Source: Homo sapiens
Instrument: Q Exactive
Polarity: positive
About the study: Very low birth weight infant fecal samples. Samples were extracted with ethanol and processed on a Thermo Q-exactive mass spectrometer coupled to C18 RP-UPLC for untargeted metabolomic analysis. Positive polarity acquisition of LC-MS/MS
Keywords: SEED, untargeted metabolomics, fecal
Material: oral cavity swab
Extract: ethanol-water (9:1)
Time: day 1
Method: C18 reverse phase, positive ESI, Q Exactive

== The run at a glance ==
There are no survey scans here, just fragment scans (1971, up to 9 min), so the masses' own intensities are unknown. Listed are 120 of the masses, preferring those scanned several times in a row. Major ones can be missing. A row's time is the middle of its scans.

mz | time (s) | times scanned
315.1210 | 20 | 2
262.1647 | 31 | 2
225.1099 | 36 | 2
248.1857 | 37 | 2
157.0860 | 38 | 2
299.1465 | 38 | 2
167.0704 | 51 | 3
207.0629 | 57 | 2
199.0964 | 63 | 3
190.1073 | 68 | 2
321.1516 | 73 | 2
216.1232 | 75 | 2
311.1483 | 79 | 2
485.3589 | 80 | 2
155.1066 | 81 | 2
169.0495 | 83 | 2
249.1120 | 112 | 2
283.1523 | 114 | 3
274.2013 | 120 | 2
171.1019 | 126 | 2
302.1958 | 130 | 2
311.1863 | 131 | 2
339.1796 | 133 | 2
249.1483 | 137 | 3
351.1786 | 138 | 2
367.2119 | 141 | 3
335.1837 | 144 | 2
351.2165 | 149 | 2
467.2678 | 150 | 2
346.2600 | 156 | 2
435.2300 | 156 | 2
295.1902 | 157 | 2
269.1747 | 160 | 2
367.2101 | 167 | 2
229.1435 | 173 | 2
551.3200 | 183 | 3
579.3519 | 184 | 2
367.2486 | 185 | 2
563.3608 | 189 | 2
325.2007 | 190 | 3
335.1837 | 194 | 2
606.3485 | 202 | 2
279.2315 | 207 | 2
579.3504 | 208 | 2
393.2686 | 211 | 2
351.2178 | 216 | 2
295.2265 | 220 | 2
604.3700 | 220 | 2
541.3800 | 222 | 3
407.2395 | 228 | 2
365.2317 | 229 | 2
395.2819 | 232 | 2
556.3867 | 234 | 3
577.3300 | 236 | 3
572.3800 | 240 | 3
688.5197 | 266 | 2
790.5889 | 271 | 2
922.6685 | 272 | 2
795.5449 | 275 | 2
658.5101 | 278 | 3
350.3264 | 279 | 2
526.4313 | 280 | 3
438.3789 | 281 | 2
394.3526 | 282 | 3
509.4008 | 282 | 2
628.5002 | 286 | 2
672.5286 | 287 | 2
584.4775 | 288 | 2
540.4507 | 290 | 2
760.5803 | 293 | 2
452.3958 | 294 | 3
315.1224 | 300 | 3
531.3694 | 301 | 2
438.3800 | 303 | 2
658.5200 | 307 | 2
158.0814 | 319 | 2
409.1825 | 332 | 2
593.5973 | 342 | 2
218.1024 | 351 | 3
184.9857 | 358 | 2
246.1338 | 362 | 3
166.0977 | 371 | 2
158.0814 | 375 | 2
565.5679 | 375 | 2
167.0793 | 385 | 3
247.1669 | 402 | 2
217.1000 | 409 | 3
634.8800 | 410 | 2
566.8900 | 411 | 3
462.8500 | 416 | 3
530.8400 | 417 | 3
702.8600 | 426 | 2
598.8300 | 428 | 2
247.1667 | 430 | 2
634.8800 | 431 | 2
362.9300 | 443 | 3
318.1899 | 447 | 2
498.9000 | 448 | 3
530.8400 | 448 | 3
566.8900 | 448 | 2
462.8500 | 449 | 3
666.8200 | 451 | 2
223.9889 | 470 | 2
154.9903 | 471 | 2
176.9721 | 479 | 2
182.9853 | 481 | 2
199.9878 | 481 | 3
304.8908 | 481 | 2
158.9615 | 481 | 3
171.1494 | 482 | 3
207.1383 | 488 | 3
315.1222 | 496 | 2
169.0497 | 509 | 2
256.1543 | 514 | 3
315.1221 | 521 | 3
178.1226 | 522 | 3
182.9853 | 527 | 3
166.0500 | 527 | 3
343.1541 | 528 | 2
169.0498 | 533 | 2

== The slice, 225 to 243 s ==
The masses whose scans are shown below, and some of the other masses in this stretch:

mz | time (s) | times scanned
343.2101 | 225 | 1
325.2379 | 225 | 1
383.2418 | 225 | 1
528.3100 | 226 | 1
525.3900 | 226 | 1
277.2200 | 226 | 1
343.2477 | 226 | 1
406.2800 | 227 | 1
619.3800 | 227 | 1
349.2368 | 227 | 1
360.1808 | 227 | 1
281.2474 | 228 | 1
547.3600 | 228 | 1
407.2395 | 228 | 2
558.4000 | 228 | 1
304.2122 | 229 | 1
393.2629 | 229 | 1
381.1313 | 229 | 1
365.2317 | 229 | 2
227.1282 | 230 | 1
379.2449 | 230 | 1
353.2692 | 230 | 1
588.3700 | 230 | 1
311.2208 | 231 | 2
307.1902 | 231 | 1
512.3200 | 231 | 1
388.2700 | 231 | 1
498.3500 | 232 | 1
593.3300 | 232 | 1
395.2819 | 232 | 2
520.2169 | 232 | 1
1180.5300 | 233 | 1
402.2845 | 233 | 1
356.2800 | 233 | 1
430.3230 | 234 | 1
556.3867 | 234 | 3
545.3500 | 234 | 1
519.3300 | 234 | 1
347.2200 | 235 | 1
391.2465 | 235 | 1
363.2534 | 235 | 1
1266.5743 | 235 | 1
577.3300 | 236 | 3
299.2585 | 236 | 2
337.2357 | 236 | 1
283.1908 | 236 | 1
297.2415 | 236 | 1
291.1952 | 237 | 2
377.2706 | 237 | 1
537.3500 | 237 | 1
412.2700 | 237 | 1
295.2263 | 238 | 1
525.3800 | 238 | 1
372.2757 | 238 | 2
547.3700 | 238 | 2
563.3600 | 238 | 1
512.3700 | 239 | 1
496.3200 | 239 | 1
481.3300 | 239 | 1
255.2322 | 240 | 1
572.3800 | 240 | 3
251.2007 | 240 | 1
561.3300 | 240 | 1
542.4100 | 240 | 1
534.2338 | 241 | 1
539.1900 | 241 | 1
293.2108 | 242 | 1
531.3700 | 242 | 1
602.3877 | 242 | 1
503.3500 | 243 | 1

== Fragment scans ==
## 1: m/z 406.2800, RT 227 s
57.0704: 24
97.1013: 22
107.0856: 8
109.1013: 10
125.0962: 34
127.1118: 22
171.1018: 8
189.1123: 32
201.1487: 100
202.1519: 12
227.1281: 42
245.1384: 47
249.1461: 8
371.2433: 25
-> Ion formula probably C20H40NO7+.
Fragment ions:
57.0704 C4H9+
97.1013 C7H13+
107.0856 C8H11+
109.1013 C8H13+
127.1118 C8H15O+
171.1018 C9H15O3+
189.1123 C9H17O4+
201.1487 C11H21O3+
245.1384 C12H21O5+ loss of C8H19NO2
371.2433 C20H35O6+ loss of H2O + NH3

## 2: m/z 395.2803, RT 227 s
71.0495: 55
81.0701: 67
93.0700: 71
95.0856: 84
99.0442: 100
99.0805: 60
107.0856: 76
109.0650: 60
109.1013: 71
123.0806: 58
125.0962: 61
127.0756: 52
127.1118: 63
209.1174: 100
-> Ion formula probably C23H39O5+. This scan alone may not settle the call.
Fragment ions:
71.0495 C4H7O+
81.0701 C6H9+
93.0700 C7H9+
95.0856 C7H11+
99.0442 C5H7O2+
99.0805 C6H11O+
107.0856 C8H11+
109.0650 C7H9O+
109.1013 C8H13+
127.0756 C7H11O2+
127.1118 C8H15O+
209.1174 C12H17O3+ loss of C11H22O2

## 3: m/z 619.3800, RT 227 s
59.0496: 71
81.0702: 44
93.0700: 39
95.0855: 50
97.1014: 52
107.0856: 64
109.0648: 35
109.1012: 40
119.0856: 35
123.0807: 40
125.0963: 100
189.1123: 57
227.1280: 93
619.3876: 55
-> Fragments with one fitting formula: 119.0856 C9H11+, 109.1012 C8H13+, 107.0856 C8H11+, 97.1014 C7H13+, 95.0855 C7H11+, 93.0700 C7H9+, 81.0702 C6H9+, 59.0496 C3H7O+. Candidate ion formulas, none certain: C42H51O4+ 0.13; C33H56NaO9+ 0.09.

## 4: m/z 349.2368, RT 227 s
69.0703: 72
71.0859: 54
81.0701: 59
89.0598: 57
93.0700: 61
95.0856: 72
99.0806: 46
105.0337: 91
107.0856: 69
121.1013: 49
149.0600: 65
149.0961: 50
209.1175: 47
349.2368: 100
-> Ion formula probably C21H33O4+.
Fragment ions:
69.0703 C5H9+
71.0859 C5H11+
81.0701 C6H9+
93.0700 C7H9+
95.0856 C7H11+
99.0806 C6H11O+
105.0337 C7H5O+
107.0856 C8H11+
149.0600 C9H9O2+
149.0961 C10H13O+
209.1175 C12H17O3+ loss of C9H16O
349.2368 C21H33O4+ (precursor)

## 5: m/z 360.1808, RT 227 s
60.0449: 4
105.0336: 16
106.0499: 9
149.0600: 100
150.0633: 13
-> Ion formula probably C20H26NO5+.
Fragment ions:
60.0449 C2H6NO+
105.0336 C7H5O+
106.0499 C3H8NO3+
149.0600 C9H9O2+

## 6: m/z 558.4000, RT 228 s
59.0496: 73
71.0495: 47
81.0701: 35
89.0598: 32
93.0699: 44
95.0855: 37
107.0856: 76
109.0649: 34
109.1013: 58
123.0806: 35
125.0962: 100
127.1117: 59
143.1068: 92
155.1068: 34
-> Ion C30H56NO8+, likely [M+NH4]+ of C30H52O8; structure open. Another ion of the same compound would help confirm this.
Fragment ions:
59.0496 C3H7O+
71.0495 C4H7O+
81.0701 C6H9+
93.0699 C7H9+
95.0855 C7H11+
107.0856 C8H11+
109.0649 C7H9O+
109.1013 C8H13+
127.1117 C8H15O+
143.1068 C8H15O2+
155.1068 C9H15O2+

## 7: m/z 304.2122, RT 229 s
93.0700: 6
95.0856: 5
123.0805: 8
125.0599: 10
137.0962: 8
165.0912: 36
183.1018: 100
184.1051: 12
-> Ion formula probably C15H30NO5+. The call may need more than this one scan. Some main peaks are unassigned, so the spectrum may be mixed.

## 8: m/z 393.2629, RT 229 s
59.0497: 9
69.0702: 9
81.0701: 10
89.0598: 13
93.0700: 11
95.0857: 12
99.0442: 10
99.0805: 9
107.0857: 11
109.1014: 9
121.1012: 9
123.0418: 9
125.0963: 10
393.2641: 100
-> Ion formula probably C23H37O5+.
Fragment ions:
59.0497 C3H7O+
69.0702 C5H9+
81.0701 C6H9+
93.0700 C7H9+
95.0857 C7H11+
99.0442 C5H7O2+
99.0805 C6H11O+
107.0857 C8H11+
109.1014 C8H13+
393.2641 C23H37O5+ (precursor)

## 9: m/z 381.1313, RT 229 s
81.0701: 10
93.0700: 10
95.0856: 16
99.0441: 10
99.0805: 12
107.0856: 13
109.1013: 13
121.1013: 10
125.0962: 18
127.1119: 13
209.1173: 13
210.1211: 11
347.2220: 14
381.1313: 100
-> Ion C20H22NaO6+, likely [M+Na]+ of C20H22O6; structure open.
Possible structures for C20H22O6 [M+Na]+ (probability):
27% pinoresinol, COc1cc(C2OCC3C(c4ccc(O)c(OC)c4)OCC23)ccc1O
73% other
Fragment ions:
81.0701 C6H9+
93.0700 C7H9+
95.0856 C7H11+
99.0441 C5H7O2+
99.0805 C6H11O+
107.0856 C8H11+
109.1013 C8H13+
127.1119 C8H15O+
209.1173 C12H17O3+ loss of C8H5NaO3
381.1313 C20H22NaO6+ (precursor)

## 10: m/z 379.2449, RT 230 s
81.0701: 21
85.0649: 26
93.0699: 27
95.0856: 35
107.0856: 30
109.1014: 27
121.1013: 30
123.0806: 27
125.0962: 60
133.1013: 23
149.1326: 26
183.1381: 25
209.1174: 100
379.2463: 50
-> Ion C22H35O5+, likely [M+H]+ of C22H34O5; structure open.
Fragment ions:
81.0701 C6H9+
85.0649 C5H9O+
93.0699 C7H9+
95.0856 C7H11+
107.0856 C8H11+
109.1014 C8H13+
133.1013 C10H13+
149.1326 C11H17+
183.1381 C11H19O2+ loss of C11H16O3
209.1174 C12H17O3+ loss of C10H18O2
379.2463 C22H35O5+ (precursor)

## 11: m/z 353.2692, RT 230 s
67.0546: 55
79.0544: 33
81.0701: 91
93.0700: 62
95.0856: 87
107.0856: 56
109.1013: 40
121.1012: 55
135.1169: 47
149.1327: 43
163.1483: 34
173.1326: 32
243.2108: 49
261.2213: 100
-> Tentatively the lipid MG 18:3 (C21H36O4, [M+H]+).
Fragment ions:
67.0546 C5H7+
79.0544 C6H7+
81.0701 C6H9+
93.0700 C7H9+
95.0856 C7H11+
107.0856 C8H11+
109.1013 C8H13+
135.1169 C10H15+
149.1327 C11H17+
163.1483 C12H19+ loss of C9H18O4
173.1326 C13H17+
243.2108 C18H27+
261.2213 C18H29O+ loss of C3H8O3

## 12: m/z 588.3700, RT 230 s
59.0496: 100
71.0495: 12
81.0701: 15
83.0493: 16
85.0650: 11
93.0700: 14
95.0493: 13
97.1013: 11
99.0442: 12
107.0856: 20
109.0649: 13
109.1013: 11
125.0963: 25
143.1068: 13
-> Ion C30H54NO10+, likely [M+NH4]+ of C30H50O10; structure open.
Fragment ions:
59.0496 C3H7O+
71.0495 C4H7O+
81.0701 C6H9+
83.0493 C5H7O+
85.0650 C5H9O+
93.0700 C7H9+
95.0493 C6H7O+
97.1013 C7H13+
99.0442 C5H7O2+
107.0856 C8H11+
109.0649 C7H9O+
109.1013 C8H13+
143.1068 C8H15O2+

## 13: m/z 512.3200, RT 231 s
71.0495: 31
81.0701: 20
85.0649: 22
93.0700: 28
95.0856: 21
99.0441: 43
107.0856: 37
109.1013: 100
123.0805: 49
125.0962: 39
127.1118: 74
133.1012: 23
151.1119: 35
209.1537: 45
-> Fragments with one fitting formula: 133.1012 C10H13+, 109.1013 C8H13+, 107.0856 C8H11+, 95.0856 C7H11+, 93.0700 C7H9+, 81.0701 C6H9+, 71.0495 C4H7O+. Candidate ion formulas, none certain: C27H46NO8+ 0.26.

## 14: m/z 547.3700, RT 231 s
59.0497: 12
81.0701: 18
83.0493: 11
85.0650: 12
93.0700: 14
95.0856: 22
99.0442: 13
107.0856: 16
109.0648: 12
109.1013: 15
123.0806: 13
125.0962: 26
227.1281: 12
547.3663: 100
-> Fragments with one fitting formula: 109.1013 C8H13+, 107.0856 C8H11+, 95.0856 C7H11+, 93.0700 C7H9+, 81.0701 C6H9+, 59.0497 C3H7O+.

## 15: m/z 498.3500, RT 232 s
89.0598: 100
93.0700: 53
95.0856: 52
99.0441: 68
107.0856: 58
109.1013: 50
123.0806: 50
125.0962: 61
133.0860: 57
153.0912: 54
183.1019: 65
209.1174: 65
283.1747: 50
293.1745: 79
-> Fragments with one fitting formula: 109.1013 C8H13+, 107.0856 C8H11+, 95.0856 C7H11+, 93.0700 C7H9+, 89.0598 C4H9O2+. Often a marker: 89.0598 (polyethylene glycol unit); isomers are possible.

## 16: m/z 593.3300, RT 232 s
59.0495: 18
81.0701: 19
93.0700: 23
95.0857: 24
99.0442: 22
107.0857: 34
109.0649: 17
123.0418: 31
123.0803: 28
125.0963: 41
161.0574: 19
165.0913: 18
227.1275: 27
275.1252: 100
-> Elutes with scan 12, and together they fit one molecule, C30H50O10, as [M+NH4]+ there and [M+Na]+ here. The ion is then C30H50NaO10+.
Fragment ions:
59.0495 C3H7O+
81.0701 C6H9+
93.0700 C7H9+
95.0857 C7H11+
99.0442 C5H7O2+
107.0857 C8H11+
109.0649 C7H9O+
123.0418 C5H8NaO2+
161.0574 C8H10NaO2+
165.0913 C10H13O2+
227.1275 C12H19O4+
275.1252 C14H20NaO4+

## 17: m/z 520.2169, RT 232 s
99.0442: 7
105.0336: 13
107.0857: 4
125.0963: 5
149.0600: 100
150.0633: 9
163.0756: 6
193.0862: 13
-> Ion C26H34NO10+, likely [M+NH4]+ of C26H30O10; structure open. This scan alone may not settle the call.
Possible structures for C26H30O10 [M+NH4]+ (probability):
19% O=C(CCC(=O)OCCOCCOC(=O)c1ccccc1)OCCOCCOC(=O)c1ccccc1 (in silico)
81% other
Fragment ions:
99.0442 C5H7O2+
105.0336 C7H5O+
107.0857 C8H11+
149.0600 C9H9O2+
163.0756 C10H11O2+
193.0862 C11H13O3+

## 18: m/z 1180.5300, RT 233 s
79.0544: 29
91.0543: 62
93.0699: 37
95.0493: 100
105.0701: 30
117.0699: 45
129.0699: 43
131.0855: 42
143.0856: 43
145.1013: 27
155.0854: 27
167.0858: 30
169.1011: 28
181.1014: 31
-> Fragments with one fitting formula: 169.1011 C13H13+, 155.0854 C12H11+, 145.1013 C11H13+, 143.0856 C11H11+, 131.0855 C10H11+, 129.0699 C10H9+, 117.0699 C9H9+, 105.0701 C8H9+, 93.0699 C7H9+, 91.0543 C7H7+, 79.0544 C6H7+. Often a marker: 91.0543 (benzyl or tropylium); isomers are possible.

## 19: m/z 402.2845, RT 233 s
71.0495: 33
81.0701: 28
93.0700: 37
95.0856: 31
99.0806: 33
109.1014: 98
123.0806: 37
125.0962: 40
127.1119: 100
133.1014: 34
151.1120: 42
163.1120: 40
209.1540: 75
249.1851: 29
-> Ion C21H40NO6+, likely [M+NH4]+ of C21H36O6; structure open.
Possible structures for C21H36O6 [M+NH4]+ (probability):
14% CCC1OC(=O)C(C)C(=O)C(C)C(O)C(C)CC(C)C(=O)C(C)C(O)C1C
9% CCCC1OC(=O)C(C)C(O)C(C)C(=O)C(C)CCC(=O)C(C)C(O)C1C
77% other
Fragment ions:
71.0495 C4H7O+
81.0701 C6H9+
93.0700 C7H9+
95.0856 C7H11+
99.0806 C6H11O+
109.1014 C8H13+
127.1119 C8H15O+
133.1014 C10H13+
151.1120 C10H15O+
163.1120 C11H15O+
209.1540 C13H21O2+ loss of C8H19NO4

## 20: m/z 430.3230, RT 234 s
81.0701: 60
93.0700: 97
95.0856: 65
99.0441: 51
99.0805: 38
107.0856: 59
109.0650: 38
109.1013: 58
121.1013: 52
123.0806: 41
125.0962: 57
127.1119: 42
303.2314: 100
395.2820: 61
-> Fragments with one fitting formula: 109.1013 C8H13+, 107.0856 C8H11+, 95.0856 C7H11+, 93.0700 C7H9+, 81.0701 C6H9+.

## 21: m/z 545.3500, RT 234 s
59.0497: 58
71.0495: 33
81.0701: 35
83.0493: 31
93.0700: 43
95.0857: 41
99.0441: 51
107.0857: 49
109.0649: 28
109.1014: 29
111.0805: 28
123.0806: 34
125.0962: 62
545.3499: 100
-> Ion formula probably C32H49O7+.
Fragment ions:
59.0497 C3H7O+
71.0495 C4H7O+
81.0701 C6H9+
83.0493 C5H7O+
93.0700 C7H9+
95.0857 C7H11+
99.0441 C5H7O2+
107.0857 C8H11+
109.0649 C7H9O+
109.1014 C8H13+
111.0805 C7H11O+
545.3499 C32H49O7+ (precursor)

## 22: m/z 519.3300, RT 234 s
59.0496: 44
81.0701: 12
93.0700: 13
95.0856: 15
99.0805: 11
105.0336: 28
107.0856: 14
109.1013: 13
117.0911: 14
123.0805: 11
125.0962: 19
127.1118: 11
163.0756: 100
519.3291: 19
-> Fragments with one fitting formula: 109.1013 C8H13+, 107.0856 C8H11+, 95.0856 C7H11+, 93.0700 C7H9+, 81.0701 C6H9+, 59.0496 C3H7O+. Candidate ion formulas, none certain: C30H47O7+ 0.36.

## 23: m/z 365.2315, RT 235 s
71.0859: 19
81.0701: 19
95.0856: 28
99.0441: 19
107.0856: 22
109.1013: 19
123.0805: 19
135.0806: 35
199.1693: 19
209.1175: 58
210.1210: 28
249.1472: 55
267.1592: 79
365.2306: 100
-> Ion formula probably C21H33O5+. This scan alone may not settle the call.
Fragment ions:
71.0859 C5H11+
81.0701 C6H9+
95.0856 C7H11+
99.0441 C5H7O2+
107.0856 C8H11+
109.1013 C8H13+
199.1693 C12H23O2+ loss of C9H10O3
209.1175 C12H17O3+ loss of C9H16O2
267.1592 C15H23O4+ loss of C6H10O
365.2306 C21H33O5+ (precursor)

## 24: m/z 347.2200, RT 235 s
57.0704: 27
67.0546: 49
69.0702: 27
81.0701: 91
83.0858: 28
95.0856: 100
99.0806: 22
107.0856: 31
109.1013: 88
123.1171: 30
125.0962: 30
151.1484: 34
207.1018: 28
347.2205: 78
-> Ion C19H32NaO4+, likely [M+Na]+ of C19H32O4; structure open.
Fragment ions:
57.0704 C4H9+
67.0546 C5H7+
69.0702 C5H9+
81.0701 C6H9+
83.0858 C6H11+
95.0856 C7H11+
99.0806 C6H11O+
107.0856 C8H11+
109.1013 C8H13+
123.1171 C9H15+
151.1484 C11H19+ loss of C8H13NaO4
207.1018 C12H15O3+
347.2205 C19H32NaO4+ (precursor)

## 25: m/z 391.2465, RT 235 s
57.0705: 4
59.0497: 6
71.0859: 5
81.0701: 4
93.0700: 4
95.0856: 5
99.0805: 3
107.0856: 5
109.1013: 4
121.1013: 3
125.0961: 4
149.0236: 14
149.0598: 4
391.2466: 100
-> Ion C21H36NaO5+, likely [M+Na]+ of C21H36O5; structure open. This scan alone may not settle the call.
Fragment ions:
57.0705 C4H9+
59.0497 C3H7O+
71.0859 C5H11+
81.0701 C6H9+
93.0700 C7H9+
95.0856 C7H11+
99.0805 C6H11O+
107.0856 C8H11+
109.1013 C8H13+
149.0236 C8H5O3+
149.0598 C9H9O2+
391.2466 C21H36NaO5+ (precursor)

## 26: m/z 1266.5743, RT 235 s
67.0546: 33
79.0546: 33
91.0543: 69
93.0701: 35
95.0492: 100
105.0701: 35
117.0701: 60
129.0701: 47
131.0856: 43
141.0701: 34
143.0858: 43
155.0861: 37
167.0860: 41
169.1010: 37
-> Fragments with one fitting formula: 169.1010 C13H13+, 155.0861 C12H11+, 143.0858 C11H11+, 141.0701 C11H9+, 131.0856 C10H11+, 129.0701 C10H9+, 117.0701 C9H9+, 105.0701 C8H9+, 93.0701 C7H9+, 91.0543 C7H7+, 79.0546 C6H7+, 67.0546 C5H7+. Often a marker: 91.0543 (benzyl or tropylium); isomers are possible.

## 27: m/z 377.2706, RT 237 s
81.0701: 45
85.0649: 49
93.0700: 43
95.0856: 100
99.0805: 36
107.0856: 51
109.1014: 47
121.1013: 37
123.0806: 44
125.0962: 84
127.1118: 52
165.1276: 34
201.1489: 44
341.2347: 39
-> Ion formula probably C23H37O4+.
Fragment ions:
81.0701 C6H9+
85.0649 C5H9O+
93.0700 C7H9+
95.0856 C7H11+
99.0805 C6H11O+
107.0856 C8H11+
109.1014 C8H13+
127.1118 C8H15O+
165.1276 C11H17O+
201.1489 C11H21O3+ loss of C12H16O

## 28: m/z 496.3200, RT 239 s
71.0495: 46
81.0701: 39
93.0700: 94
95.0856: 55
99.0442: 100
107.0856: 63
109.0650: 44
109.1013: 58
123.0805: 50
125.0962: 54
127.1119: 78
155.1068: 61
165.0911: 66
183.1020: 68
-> Fragments with one fitting formula: 109.1013 C8H13+, 107.0856 C8H11+, 95.0856 C7H11+, 93.0700 C7H9+, 81.0701 C6H9+, 71.0495 C4H7O+.

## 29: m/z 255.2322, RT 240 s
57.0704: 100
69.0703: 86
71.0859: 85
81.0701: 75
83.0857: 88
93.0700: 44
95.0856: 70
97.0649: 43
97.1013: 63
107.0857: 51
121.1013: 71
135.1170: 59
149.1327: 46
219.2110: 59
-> The ion is C16H31O2+.
Fragment ions:
57.0704 C4H9+ loss of C12H22O2
69.0703 C5H9+ loss of C11H22O2
71.0859 C5H11+ loss of C11H20O2
81.0701 C6H9+ loss of C10H22O2
83.0857 C6H11+ loss of C10H20O2
93.0700 C7H9+
95.0856 C7H11+ loss of C9H20O2
97.0649 C6H9O+ loss of C10H22O
97.1013 C7H13+ loss of C9H18O2
107.0857 C8H11+
135.1170 C10H15+
219.2110 C16H27+ loss of 2 H2O

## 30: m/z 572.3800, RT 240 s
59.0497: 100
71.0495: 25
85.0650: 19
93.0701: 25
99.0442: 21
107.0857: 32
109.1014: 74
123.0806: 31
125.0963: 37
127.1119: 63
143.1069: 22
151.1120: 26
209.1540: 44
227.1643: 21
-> Ion formula probably C30H54NO9+. Another ion of the same compound would help confirm this.
Fragment ions:
59.0497 C3H7O+
71.0495 C4H7O+
85.0650 C5H9O+
93.0701 C7H9+
99.0442 C5H7O2+
107.0857 C8H11+
109.1014 C8H13+
127.1119 C8H15O+
143.1069 C8H15O2+
151.1120 C10H15O+
209.1540 C13H21O2+
227.1643 C13H23O3+

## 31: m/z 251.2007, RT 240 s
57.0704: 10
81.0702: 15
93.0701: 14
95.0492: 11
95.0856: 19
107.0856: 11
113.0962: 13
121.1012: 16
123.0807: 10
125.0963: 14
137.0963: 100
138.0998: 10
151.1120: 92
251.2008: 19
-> The ion is C16H27O2+.
Fragment ions:
57.0704 C4H9+ loss of C12H18O2
81.0702 C6H9+ loss of C10H18O2
93.0701 C7H9+ loss of C9H18O2
95.0492 C6H7O+ loss of C10H20O
95.0856 C7H11+ loss of C9H16O2
107.0856 C8H11+ loss of C8H16O2
113.0962 C7H13O+ loss of C9H14O
137.0963 C9H13O+ loss of C7H14O
151.1120 C10H15O+ loss of C6H12O
251.2008 C16H27O2+ (precursor)

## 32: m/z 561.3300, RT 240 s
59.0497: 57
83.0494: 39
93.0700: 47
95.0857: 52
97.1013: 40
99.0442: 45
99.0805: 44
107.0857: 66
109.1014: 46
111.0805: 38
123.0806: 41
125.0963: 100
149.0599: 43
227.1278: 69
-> Fragments with one fitting formula: 109.1014 C8H13+, 107.0857 C8H11+, 97.1013 C7H13+, 95.0857 C7H11+, 93.0700 C7H9+, 59.0497 C3H7O+.

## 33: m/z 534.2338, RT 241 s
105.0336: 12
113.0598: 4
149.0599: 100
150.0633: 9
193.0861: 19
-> Ion C27H36NO10+, likely [M+NH4]+ of C27H32O10; structure open. Class: Benzene and substituted derivatives.
Possible structures for C27H32O10 [M+NH4]+ (probability):
20% O=C(CCCC(=O)OCCOCCOC(=O)c1ccccc1)OCCOCCOC(=O)c1ccccc1 (in silico)
80% other
Fragment ions:
105.0336 C7H5O+
113.0598 C6H9O2+
149.0599 C9H9O2+
193.0861 C11H13O3+

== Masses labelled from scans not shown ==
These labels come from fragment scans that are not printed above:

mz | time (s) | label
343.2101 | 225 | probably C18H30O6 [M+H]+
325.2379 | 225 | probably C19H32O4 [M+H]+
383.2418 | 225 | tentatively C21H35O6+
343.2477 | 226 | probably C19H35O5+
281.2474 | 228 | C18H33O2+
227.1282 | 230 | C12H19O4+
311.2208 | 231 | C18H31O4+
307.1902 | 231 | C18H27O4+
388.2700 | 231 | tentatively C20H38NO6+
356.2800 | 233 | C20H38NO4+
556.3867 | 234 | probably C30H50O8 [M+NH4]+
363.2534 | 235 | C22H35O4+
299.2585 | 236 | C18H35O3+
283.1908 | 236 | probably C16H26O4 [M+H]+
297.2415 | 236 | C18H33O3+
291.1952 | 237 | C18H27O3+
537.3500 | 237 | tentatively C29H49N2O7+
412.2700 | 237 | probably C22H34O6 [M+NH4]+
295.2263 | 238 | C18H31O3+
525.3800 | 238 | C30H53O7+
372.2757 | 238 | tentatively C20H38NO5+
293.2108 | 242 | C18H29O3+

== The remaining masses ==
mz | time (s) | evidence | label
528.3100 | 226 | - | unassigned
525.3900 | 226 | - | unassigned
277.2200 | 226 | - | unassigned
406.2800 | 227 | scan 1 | tentatively C20H40NO7+
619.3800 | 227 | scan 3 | unassigned
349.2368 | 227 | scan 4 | tentatively C21H33O4+
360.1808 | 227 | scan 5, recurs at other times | tentatively C20H26NO5+ (perhaps background, or a peak's tail)
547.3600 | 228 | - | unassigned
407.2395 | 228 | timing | probably [M+Na]+ of the molecule that gives 402.2845 (C21H36O6)
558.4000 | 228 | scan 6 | probably C30H52O8 [M+NH4]+
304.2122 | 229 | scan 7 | tentatively C15H30NO5+ (the spectrum may be mixed)
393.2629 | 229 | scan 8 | tentatively C23H37O5+
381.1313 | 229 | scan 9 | probably C20H22O6 [M+Na]+
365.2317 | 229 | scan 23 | tentatively C21H33O5+
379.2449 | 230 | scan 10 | probably C22H34O5 [M+H]+
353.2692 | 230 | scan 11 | tentatively MG 18:3, C21H36O4 [M+H]+
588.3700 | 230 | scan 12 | probably C30H50O10 [M+NH4]+
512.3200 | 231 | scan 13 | unassigned
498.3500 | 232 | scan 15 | unassigned
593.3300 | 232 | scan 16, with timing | probably [M+Na]+ of the molecule that gives 588.3700 (C30H50O10)
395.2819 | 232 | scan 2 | tentatively C23H39O5+
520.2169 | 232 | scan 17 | probably C26H30O10 [M+NH4]+
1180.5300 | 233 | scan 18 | unassigned
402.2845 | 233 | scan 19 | probably C21H36O6 [M+NH4]+
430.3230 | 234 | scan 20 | unassigned
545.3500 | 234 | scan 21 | tentatively C32H49O7+
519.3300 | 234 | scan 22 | unassigned
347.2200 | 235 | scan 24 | probably C19H32O4 [M+Na]+
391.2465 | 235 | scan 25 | probably C21H36O5 [M+Na]+
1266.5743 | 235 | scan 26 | unassigned
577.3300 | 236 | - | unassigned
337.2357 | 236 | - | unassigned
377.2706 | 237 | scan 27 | tentatively C23H37O4+
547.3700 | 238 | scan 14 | unassigned
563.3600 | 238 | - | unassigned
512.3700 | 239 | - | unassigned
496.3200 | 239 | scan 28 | unassigned
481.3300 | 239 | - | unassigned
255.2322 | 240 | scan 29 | C16H31O2+
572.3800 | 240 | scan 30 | tentatively C30H54NO9+
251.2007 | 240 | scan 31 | C16H27O2+
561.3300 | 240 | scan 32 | unassigned
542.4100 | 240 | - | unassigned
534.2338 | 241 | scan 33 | probably C27H32O10 [M+NH4]+
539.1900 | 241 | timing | probably [M+Na]+ of the molecule that gives 534.2338 (C27H32O10)
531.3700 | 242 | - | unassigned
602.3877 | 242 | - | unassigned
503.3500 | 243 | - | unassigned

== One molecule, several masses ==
- At 230 s, 2 masses probably come from one molecule, C30H50O10: 588.3700 [M+NH4]+ and 593.3300 [M+Na]+.
- At 233 s, 2 masses probably come from one molecule, C21H36O6: 402.2845 [M+NH4]+ and 407.2395 [M+Na]+.
- At 241 s, 2 masses probably come from one molecule, C27H32O10: 534.2338 [M+NH4]+ and 539.1900 [M+Na]+.